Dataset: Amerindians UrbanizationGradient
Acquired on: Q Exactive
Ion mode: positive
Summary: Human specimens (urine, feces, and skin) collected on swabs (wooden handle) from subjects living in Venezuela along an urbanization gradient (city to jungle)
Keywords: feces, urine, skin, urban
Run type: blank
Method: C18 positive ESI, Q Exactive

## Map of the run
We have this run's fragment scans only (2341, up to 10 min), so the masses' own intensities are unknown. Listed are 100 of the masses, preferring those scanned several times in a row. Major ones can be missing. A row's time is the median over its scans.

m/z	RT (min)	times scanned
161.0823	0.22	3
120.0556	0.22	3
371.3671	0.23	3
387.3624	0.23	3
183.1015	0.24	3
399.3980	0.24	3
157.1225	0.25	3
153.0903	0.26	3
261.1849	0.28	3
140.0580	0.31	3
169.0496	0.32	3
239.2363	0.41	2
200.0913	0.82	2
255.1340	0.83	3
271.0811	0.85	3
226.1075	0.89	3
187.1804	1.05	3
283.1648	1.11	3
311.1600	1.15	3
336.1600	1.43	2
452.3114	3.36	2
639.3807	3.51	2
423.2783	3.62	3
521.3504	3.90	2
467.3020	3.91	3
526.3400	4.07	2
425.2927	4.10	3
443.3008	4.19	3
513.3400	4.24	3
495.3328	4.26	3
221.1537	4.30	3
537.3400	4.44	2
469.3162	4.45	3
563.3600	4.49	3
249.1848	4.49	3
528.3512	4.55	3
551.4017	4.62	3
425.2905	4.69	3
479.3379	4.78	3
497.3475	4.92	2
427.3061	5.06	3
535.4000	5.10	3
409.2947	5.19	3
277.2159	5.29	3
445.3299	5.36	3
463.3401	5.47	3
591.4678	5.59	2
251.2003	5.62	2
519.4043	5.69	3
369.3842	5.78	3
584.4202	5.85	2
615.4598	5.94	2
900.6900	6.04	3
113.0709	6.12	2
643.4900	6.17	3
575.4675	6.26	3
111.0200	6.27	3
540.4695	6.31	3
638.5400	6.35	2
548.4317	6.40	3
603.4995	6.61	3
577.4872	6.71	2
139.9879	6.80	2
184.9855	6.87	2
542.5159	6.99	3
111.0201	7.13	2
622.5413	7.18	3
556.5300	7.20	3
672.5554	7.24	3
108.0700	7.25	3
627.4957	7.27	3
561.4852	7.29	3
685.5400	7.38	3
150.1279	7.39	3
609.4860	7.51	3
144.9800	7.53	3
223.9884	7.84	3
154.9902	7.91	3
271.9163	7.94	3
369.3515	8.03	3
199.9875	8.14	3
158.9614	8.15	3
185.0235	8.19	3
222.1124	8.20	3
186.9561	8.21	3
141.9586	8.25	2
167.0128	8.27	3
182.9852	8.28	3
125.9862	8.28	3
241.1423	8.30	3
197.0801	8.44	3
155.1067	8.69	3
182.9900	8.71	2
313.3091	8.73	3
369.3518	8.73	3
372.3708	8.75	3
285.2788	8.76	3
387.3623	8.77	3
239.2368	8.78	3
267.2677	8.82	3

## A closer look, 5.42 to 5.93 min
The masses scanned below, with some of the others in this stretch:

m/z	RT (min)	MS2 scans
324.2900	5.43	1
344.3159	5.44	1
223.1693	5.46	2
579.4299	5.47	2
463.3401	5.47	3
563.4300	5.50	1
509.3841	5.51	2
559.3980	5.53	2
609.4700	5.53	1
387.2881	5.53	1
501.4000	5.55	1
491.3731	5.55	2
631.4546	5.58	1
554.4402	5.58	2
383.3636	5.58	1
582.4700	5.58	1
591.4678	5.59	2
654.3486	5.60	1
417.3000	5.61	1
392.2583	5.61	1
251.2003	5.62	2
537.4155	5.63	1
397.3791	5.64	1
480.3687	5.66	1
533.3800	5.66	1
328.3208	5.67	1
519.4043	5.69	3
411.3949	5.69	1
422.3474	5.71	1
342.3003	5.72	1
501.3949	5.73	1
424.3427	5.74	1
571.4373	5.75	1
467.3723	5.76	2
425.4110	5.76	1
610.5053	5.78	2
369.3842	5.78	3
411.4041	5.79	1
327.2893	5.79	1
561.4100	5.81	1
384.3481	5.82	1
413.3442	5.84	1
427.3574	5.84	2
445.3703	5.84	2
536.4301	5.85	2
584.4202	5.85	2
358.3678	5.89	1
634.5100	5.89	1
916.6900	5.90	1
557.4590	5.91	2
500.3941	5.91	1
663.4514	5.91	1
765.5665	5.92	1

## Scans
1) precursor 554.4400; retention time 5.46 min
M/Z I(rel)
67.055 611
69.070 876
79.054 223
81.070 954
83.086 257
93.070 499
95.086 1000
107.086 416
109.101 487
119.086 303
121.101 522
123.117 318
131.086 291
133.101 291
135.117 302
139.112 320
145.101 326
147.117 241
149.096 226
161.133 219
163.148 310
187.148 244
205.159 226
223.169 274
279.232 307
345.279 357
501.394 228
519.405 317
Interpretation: Ion C32H60NO6+, likely [M+NH4]+ of C32H56O6; structure open.
Annotated peaks:
  519.405 = C32H55O5+ (loss of H2O + NH3)
  501.394 = C32H53O4+ (loss of 2 H2O + NH3)
  279.232 = C18H31O2+
  223.169 = C14H23O2+
  205.159 = C14H21O+
  187.148 = C14H19+
  163.148 = C12H19+
  161.133 = C12H17+
  149.096 = C10H13O+
  145.101 = C11H13+
  139.112 = C9H15O+
  131.086 = C10H11+
  123.117 = C9H15+
  119.086 = C9H11+
  109.101 = C8H13+
  107.086 = C8H11+
  95.086 = C7H11+
  93.070 = C7H9+
  83.086 = C6H11+
  81.070 = C6H9+
  79.054 = C6H7+
  69.070 = C5H9+
  67.055 = C5H7+

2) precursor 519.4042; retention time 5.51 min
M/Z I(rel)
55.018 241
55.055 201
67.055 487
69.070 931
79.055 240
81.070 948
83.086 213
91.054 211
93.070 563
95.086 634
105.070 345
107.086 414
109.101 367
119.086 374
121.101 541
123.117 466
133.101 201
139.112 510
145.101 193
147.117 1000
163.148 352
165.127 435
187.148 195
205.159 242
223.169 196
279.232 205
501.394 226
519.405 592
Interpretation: Ion formula probably C32H55O5+.
Annotated peaks:
  519.405 = C32H55O5+ precursor
  501.394 = C32H53O4+ (loss of H2O)
  279.232 = C18H31O2+
  223.169 = C14H23O2+
  205.159 = C14H21O+
  187.148 = C14H19+
  165.127 = C11H17O+
  163.148 = C12H19+
  145.101 = C11H13+
  139.112 = C9H15O+
  123.117 = C9H15+
  119.086 = C9H11+
  109.101 = C8H13+
  107.086 = C8H11+
  105.070 = C8H9+
  95.086 = C7H11+
  93.070 = C7H9+
  91.054 = C7H7+
  83.086 = C6H11+
  81.070 = C6H9+
  79.055 = C6H7+
  69.070 = C5H9+
  67.055 = C5H7+
  55.055 = C4H7+
  55.018 = C3H3O+

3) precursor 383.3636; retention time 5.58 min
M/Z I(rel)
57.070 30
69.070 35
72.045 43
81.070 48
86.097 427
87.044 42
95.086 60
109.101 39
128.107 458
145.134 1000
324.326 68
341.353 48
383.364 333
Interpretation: Ion C23H47N2O2+, likely [M+H]+ of C23H46N2O2; structure open.
Candidates for C23H46N2O2 [M+H]+, with the chance of each:
  CCCCCCCCCCCCCCCC(=O)NCCCCCNC(C)=O (in silico): 0.19
  other: 0.81
Annotated peaks:
  383.364 = C23H47N2O2+ precursor
  341.353 = C21H45N2O+ (loss of C2H2O)
  324.326 = C21H42NO+ (loss of C2H5NO)
  145.134 = C7H17N2O+
  128.107 = C7H14NO+
  95.086 = C7H11+
  87.044 = C4H7O2+
  86.097 = C5H12N+
  81.070 = C6H9+
  72.045 = C3H6NO+

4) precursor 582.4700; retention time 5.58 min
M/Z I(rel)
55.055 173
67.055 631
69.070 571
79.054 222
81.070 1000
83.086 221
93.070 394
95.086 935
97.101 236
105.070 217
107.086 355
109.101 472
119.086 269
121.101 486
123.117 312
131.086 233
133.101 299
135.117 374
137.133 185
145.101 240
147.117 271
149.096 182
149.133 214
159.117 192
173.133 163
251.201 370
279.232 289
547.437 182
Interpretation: Ion C34H64NO6+, likely [M+NH4]+ of C34H60O6; structure open.
Annotated peaks:
  547.437 = C34H59O5+ (loss of H2O + NH3)
  279.232 = C18H31O2+
  251.201 = C16H27O2+
  173.133 = C13H17+
  159.117 = C12H15+
  149.133 = C11H17+
  149.096 = C10H13O+
  145.101 = C11H13+
  137.133 = C10H17+
  131.086 = C10H11+
  123.117 = C9H15+
  119.086 = C9H11+
  109.101 = C8H13+
  107.086 = C8H11+
  105.070 = C8H9+
  97.101 = C7H13+
  95.086 = C7H11+
  93.070 = C7H9+
  83.086 = C6H11+
  81.070 = C6H9+
  79.054 = C6H7+
  69.070 = C5H9+
  67.055 = C5H7+
  55.055 = C4H7+

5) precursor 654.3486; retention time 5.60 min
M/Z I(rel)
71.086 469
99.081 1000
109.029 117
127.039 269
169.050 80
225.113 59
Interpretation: Low-mass fragments fit 71.086 C5H11+. Formula candidates: C33H52NO12+, score 0.20. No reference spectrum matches.

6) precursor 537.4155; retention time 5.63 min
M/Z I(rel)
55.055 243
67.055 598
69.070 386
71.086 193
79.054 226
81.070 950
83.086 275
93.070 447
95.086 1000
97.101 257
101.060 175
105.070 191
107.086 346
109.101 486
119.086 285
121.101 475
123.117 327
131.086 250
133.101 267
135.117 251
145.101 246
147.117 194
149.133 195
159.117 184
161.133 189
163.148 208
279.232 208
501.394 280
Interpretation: Appears at about the same time as scan 1, and together they fit one molecule, C32H56O6, as [M+NH4]+ there and [M+H]+ here. The ion is then C32H57O6+.
Annotated peaks:
  501.394 = C32H53O4+ (loss of 2 H2O)
  279.232 = C18H31O2+
  163.148 = C12H19+
  161.133 = C12H17+
  159.117 = C12H15+
  149.133 = C11H17+
  145.101 = C11H13+
  131.086 = C10H11+
  123.117 = C9H15+
  119.086 = C9H11+
  109.101 = C8H13+
  107.086 = C8H11+
  105.070 = C8H9+
  101.060 = C5H9O2+
  97.101 = C7H13+
  95.086 = C7H11+
  93.070 = C7H9+
  83.086 = C6H11+
  81.070 = C6H9+
  79.054 = C6H7+
  71.086 = C5H11+
  69.070 = C5H9+
  67.055 = C5H7+
  55.055 = C4H7+

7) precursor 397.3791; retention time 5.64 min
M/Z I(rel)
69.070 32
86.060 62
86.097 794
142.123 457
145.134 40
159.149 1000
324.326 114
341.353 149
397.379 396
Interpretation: Ion C24H49N2O2+, likely [M+H]+ of C24H48N2O2; structure open.
Candidates for C24H48N2O2 [M+H]+, with the chance of each:
  CCCCCCCCCCCCCCCC(=O)NCCCCCNC(=O)CC (in silico): 0.13
  other: 0.87
Annotated peaks:
  397.379 = C24H49N2O2+ precursor
  341.353 = C21H45N2O+ (loss of C3H4O)
  324.326 = C21H42NO+ (loss of C3H7NO)
  159.149 = C8H19N2O+
  142.123 = C8H16NO+
  86.097 = C5H12N+
  86.060 = C4H8NO+

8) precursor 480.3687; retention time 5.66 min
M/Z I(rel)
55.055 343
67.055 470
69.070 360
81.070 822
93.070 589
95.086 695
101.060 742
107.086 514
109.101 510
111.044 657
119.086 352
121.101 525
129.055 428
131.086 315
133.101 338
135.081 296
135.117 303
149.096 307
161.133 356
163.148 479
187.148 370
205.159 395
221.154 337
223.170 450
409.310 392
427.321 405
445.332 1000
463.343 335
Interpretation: Precursor ion composition C28H50NO5+; no structure assigned.
Annotated peaks:
  463.343 = C28H47O5+ (loss of NH3)
  445.332 = C28H45O4+ (loss of H2O + NH3)
  427.321 = C28H43O3+ (loss of 2 H2O + NH3)
  409.310 = C28H41O2+
  223.170 = C14H23O2+
  221.154 = C14H21O2+
  205.159 = C14H21O+
  187.148 = C14H19+
  163.148 = C12H19+
  161.133 = C12H17+
  149.096 = C10H13O+
  135.081 = C9H11O+
  131.086 = C10H11+
  129.055 = C6H9O3+
  119.086 = C9H11+
  111.044 = C6H7O2+
  109.101 = C8H13+
  107.086 = C8H11+
  101.060 = C5H9O2+
  95.086 = C7H11+
  93.070 = C7H9+
  81.070 = C6H9+
  69.070 = C5H9+
  67.055 = C5H7+
  55.055 = C4H7+

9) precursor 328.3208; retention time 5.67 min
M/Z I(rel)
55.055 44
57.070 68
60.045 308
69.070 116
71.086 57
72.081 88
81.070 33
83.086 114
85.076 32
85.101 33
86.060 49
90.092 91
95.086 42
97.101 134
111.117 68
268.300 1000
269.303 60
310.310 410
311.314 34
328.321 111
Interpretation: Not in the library, but it fragments like N-(10-hydroxy-10-methylundecyl)acetamide (CC(=O)NCCCCCCCCCC(C)(C)O) offset by +84.0939 = +C6H12. That gives C20H41NO2 ([M+H]+). The link is tentative.
Annotated peaks:
  328.321 = C20H42NO2+ precursor
  310.310 = C20H40NO+ (loss of H2O)
  268.300 = C18H38N+ (loss of C2H4O2)
  111.117 = C8H15+
  97.101 = C7H13+
  85.101 = C6H13+
  83.086 = C6H11+
  71.086 = C5H11+
  69.070 = C5H9+
  60.045 = C2H6NO+
  57.070 = C4H9+
  55.055 = C4H7+

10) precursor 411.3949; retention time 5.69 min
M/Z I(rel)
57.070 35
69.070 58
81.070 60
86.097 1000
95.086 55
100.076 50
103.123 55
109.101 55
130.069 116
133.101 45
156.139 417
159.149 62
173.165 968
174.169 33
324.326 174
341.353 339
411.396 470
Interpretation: Ion C25H51N2O2+, likely [M+H]+ of C25H50N2O2; structure open. Class: Fatty Acyls.
Candidates for C25H50N2O2 [M+H]+, with the chance of each:
  CCCCCCCCCCCCCCCC(=O)NCCCCCNC(=O)CCC (in silico): 0.20
  other: 0.80
Annotated peaks:
  411.396 = C25H51N2O2+ precursor
  341.353 = C21H45N2O+ (loss of C4H6O)
  324.326 = C21H42NO+ (loss of C4H9NO)
  173.165 = C9H21N2O+
  159.149 = C8H19N2O+
  156.139 = C9H18NO+
  109.101 = C8H13+
  103.123 = C5H15N2+
  100.076 = C5H10NO+
  95.086 = C7H11+
  86.097 = C5H12N+
  81.070 = C6H9+
  69.070 = C5H9+

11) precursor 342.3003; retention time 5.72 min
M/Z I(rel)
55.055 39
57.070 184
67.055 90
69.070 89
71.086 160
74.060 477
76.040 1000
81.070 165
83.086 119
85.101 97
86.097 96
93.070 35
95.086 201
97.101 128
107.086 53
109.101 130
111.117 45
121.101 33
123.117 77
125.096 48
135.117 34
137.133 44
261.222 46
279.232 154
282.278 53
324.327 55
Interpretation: Level 2: N-Stearoylglycine | C20H39NO3 | [M+H]+ | CCCCCCCCCCCCCCCCCC(=O)NCC(=O)O Branching and double-bond position are not determined by this spectrum. Compound class: Carboxylic acids and derivatives.
Annotated peaks:
  279.232 = C18H31O2+
  261.222 = C18H29O+
  137.133 = C10H17+
  125.096 = C8H13O+
  123.117 = C9H15+
  111.117 = C8H15+
  109.101 = C8H13+
  107.086 = C8H11+
  97.101 = C7H13+
  95.086 = C7H11+
  93.070 = C7H9+
  86.097 = C5H12N+
  85.101 = C6H13+
  83.086 = C6H11+
  81.070 = C6H9+
  76.040 = C2H6NO2+
  74.060 = C3H8NO+
  71.086 = C5H11+
  69.070 = C5H9+
  67.055 = C5H7+
  57.070 = C4H9+
  55.055 = C4H7+

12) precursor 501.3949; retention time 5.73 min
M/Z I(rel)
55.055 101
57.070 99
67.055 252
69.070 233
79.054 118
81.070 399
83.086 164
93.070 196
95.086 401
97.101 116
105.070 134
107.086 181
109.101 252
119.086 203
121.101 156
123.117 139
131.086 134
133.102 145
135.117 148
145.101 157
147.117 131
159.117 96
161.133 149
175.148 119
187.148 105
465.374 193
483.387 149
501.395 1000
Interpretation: Ion formula C32H53O4+; adduct and structure open.
Annotated peaks:
  501.395 = C32H53O4+ precursor
  483.387 = C32H51O3+ (loss of H2O)
  465.374 = C32H49O2+ (loss of 2 H2O)
  187.148 = C14H19+
  175.148 = C13H19+
  161.133 = C12H17+
  159.117 = C12H15+
  145.101 = C11H13+
  131.086 = C10H11+
  123.117 = C9H15+
  119.086 = C9H11+
  109.101 = C8H13+
  107.086 = C8H11+
  105.070 = C8H9+
  97.101 = C7H13+
  95.086 = C7H11+
  93.070 = C7H9+
  83.086 = C6H11+
  81.070 = C6H9+
  79.054 = C6H7+
  69.070 = C5H9+
  67.055 = C5H7+
  57.070 = C4H9+
  55.055 = C4H7+

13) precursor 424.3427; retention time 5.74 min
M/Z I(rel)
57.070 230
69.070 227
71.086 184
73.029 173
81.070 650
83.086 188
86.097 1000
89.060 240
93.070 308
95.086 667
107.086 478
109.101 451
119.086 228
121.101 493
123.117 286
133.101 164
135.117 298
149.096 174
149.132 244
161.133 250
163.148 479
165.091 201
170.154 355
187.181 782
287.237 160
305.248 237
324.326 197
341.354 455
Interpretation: Ion formula C25H46NO4+; adduct and structure open.
Annotated peaks:
  324.326 = C21H42NO+
  305.248 = C20H33O2+
  170.154 = C10H20NO+
  165.091 = C10H13O2+
  163.148 = C12H19+
  161.133 = C12H17+
  149.132 = C11H17+
  149.096 = C10H13O+
  123.117 = C9H15+
  119.086 = C9H11+
  109.101 = C8H13+
  107.086 = C8H11+
  95.086 = C7H11+
  93.070 = C7H9+
  83.086 = C6H11+
  81.070 = C6H9+
  73.029 = C3H5O2+
  71.086 = C5H11+
  69.070 = C5H9+
  57.070 = C4H9+

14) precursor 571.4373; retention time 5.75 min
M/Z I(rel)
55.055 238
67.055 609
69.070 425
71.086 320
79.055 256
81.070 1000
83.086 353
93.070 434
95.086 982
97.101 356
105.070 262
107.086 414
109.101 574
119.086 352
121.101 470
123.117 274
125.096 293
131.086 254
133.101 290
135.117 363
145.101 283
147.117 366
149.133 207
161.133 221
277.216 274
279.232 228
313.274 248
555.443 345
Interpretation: Ion formula probably C36H59O5+.
Annotated peaks:
  313.274 = C19H37O3+
  279.232 = C18H31O2+
  277.216 = C18H29O2+
  161.133 = C12H17+
  149.133 = C11H17+
  145.101 = C11H13+
  131.086 = C10H11+
  125.096 = C8H13O+
  123.117 = C9H15+
  119.086 = C9H11+
  109.101 = C8H13+
  107.086 = C8H11+
  105.070 = C8H9+
  97.101 = C7H13+
  95.086 = C7H11+
  93.070 = C7H9+
  83.086 = C6H11+
  81.070 = C6H9+
  79.055 = C6H7+
  71.086 = C5H11+
  69.070 = C5H9+
  67.055 = C5H7+
  55.055 = C4H7+

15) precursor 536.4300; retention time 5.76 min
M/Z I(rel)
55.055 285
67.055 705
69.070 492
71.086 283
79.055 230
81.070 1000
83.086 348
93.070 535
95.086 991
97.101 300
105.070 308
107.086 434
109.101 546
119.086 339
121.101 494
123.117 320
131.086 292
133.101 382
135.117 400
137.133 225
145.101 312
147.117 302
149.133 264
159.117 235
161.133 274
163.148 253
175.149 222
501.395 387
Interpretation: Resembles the [M+NH4]+ spectrum of alisol A 24-acetate (CC(=O)OC(C(O)CC(C)C1=C2CC(O)C3C4(C)CCC(=O)C(C)(C)C4CCC3(C)C2(C)CC1)C(C)(C)O, m/z 550.4102); the precursor differs by +H2 -O. That gives C32H54O5 ([M+NH4]+). The link is tentative.
Annotated peaks:
  175.149 = C13H19+
  163.148 = C12H19+
  161.133 = C12H17+
  159.117 = C12H15+
  149.133 = C11H17+
  145.101 = C11H13+
  137.133 = C10H17+
  131.086 = C10H11+
  123.117 = C9H15+
  119.086 = C9H11+
  109.101 = C8H13+
  107.086 = C8H11+
  105.070 = C8H9+
  95.086 = C7H11+
  93.070 = C7H9+
  83.086 = C6H11+
  81.070 = C6H9+
  79.055 = C6H7+
  69.070 = C5H9+
  67.055 = C5H7+
  55.055 = C4H7+

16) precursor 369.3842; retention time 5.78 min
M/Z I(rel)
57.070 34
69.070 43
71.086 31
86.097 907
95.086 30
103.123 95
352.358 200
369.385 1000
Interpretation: Ion C23H49N2O+, likely [M+H]+ of C23H48N2O; structure open. Class: Fatty Acyls.
Candidates for C23H48N2O [M+H]+, with the chance of each:
  N-(5-aminopentyl)octadecanamide, CCCCCCCCCCCCCCCCCC(=O)NCCCCCN (in silico): 0.12
  other: 0.88
Annotated peaks:
  369.385 = C23H49N2O+ precursor
  352.358 = C23H46NO+ (loss of NH3)
  103.123 = C5H15N2+
  86.097 = C5H12N+
  69.070 = C5H9+

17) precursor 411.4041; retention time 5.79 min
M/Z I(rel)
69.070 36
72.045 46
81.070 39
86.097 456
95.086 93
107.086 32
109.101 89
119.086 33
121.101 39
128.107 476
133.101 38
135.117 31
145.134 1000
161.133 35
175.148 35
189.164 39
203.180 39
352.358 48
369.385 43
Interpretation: Low-mass fragments fit 109.101 C8H13+, 95.086 C7H11+, 86.097 C5H12N+. Commonly read as 86.097 (leucine or isoleucine immonium), though other structures fit. Formula: undetermined. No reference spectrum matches.

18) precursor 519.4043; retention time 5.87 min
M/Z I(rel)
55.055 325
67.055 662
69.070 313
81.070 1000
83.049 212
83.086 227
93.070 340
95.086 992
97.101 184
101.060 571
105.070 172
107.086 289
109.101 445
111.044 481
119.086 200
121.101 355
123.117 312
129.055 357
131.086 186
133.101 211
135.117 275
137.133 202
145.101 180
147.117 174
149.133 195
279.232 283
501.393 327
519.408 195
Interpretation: Ion formula probably C32H55O5+. Another ion of the same compound would help confirm this.
Annotated peaks:
  519.408 = C32H55O5+ precursor
  501.393 = C32H53O4+ (loss of H2O)
  279.232 = C18H31O2+
  149.133 = C11H17+
  145.101 = C11H13+
  137.133 = C10H17+
  131.086 = C10H11+
  129.055 = C6H9O3+
  123.117 = C9H15+
  119.086 = C9H11+
  111.044 = C6H7O2+
  109.101 = C8H13+
  107.086 = C8H11+
  105.070 = C8H9+
  101.060 = C5H9O2+
  97.101 = C7H13+
  95.086 = C7H11+
  93.070 = C7H9+
  83.086 = C6H11+
  83.049 = C5H7O+
  81.070 = C6H9+
  69.070 = C5H9+
  67.055 = C5H7+
  55.055 = C4H7+

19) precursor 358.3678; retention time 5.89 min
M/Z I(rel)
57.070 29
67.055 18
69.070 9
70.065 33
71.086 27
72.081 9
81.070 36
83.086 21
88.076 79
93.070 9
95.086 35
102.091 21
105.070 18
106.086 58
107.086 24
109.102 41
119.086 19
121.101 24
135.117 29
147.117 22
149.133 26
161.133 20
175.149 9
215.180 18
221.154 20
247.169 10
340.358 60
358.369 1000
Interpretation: Ion formula C22H48NO2+; adduct and structure open. A better scan would help confirm this.
Annotated peaks:
  358.369 = C22H48NO2+ precursor
  340.358 = C22H46NO+ (loss of H2O)
  149.133 = C11H17+
  109.102 = C8H13+
  107.086 = C8H11+
  95.086 = C7H11+
  93.070 = C7H9+
  83.086 = C6H11+
  81.070 = C6H9+
  71.086 = C5H11+
  69.070 = C5H9+
  67.055 = C5H7+
  57.070 = C4H9+

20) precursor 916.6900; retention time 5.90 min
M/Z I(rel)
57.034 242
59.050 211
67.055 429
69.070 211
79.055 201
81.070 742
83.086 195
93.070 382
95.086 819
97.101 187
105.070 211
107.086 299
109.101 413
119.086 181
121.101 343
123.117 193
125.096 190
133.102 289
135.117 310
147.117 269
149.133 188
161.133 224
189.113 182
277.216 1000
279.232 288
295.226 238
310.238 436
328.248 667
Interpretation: Ion formula probably C47H98NO15+. Another ion of the same compound would help confirm this.
Annotated peaks:
  328.248 = C18H34NO4+
  310.238 = C18H32NO3+
  295.226 = C18H31O3+
  279.232 = C18H31O2+
  277.216 = C18H29O2+
  189.113 = C9H17O4+
  161.133 = C12H17+
  149.133 = C11H17+
  125.096 = C8H13O+
  123.117 = C9H15+
  119.086 = C9H11+
  109.101 = C8H13+
  107.086 = C8H11+
  105.070 = C8H9+
  97.101 = C7H13+
  95.086 = C7H11+
  93.070 = C7H9+
  83.086 = C6H11+
  81.070 = C6H9+
  79.055 = C6H7+
  69.070 = C5H9+
  67.055 = C5H7+
  59.050 = C3H7O+
  57.034 = C3H5O+

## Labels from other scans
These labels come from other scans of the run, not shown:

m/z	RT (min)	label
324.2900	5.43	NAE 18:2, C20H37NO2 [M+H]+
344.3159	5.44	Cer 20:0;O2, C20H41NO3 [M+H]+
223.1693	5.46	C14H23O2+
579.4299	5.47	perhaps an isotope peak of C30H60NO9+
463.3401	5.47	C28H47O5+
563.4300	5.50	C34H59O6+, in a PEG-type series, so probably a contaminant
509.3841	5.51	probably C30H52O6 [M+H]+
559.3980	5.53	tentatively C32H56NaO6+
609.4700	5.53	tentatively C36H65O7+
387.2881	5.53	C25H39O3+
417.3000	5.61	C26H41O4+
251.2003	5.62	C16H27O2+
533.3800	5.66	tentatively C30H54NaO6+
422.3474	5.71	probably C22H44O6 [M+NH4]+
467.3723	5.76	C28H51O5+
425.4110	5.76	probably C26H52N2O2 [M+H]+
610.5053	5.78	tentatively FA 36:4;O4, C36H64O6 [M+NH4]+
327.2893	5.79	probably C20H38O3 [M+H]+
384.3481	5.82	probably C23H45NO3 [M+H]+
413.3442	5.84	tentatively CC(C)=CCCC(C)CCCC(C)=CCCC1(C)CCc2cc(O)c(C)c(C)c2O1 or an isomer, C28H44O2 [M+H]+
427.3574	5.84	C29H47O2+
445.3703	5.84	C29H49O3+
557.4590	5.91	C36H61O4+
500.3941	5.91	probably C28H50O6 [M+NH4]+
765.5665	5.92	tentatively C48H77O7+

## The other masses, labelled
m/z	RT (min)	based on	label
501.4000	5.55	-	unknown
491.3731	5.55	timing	probably [M+H-H2O]+ of the molecule that gives 509.3841 (C30H52O6)
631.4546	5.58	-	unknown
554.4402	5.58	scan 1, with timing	probably [M+NH4]+ of the molecule that gives 537.4155 (C32H56O6)
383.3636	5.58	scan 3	probably C23H46N2O2 [M+H]+
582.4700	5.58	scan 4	probably C34H60O6 [M+NH4]+
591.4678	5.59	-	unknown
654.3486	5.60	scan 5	unknown
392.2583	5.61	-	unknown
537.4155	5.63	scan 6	probably C32H56O6 [M+H]+
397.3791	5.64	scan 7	probably C24H48N2O2 [M+H]+
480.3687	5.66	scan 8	C28H50NO5+
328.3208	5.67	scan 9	probably C20H41NO2 [M+H]+
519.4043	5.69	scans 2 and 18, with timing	probably [M+H-H2O]+ of the molecule that gives 537.4155 (C32H56O6)
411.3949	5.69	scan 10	probably C25H50N2O2 [M+H]+
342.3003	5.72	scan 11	putatively N-Stearoylglycine or an isomer, C20H39NO3 [M+H]+
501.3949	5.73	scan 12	C32H53O4+
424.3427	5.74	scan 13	C25H46NO4+
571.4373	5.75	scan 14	tentatively C36H59O5+
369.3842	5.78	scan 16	probably C23H48N2O [M+H]+
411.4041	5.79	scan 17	unknown
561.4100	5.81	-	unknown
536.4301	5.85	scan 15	probably C32H54O5 [M+NH4]+
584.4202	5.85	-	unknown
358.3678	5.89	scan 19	probably C22H48NO2+
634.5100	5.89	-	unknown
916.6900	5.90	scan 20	tentatively C47H98NO15+
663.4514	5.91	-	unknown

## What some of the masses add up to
- At 5.51 min, 2 masses probably come from one molecule, C30H52O6: 509.3841 [M+H]+ and 491.3731 [M+H-H2O]+.
- At 5.63 min, 3 masses probably come from one molecule, C32H56O6: 537.4155 [M+H]+, 554.4402 [M+NH4]+ and 519.4043 [M+H-H2O]+.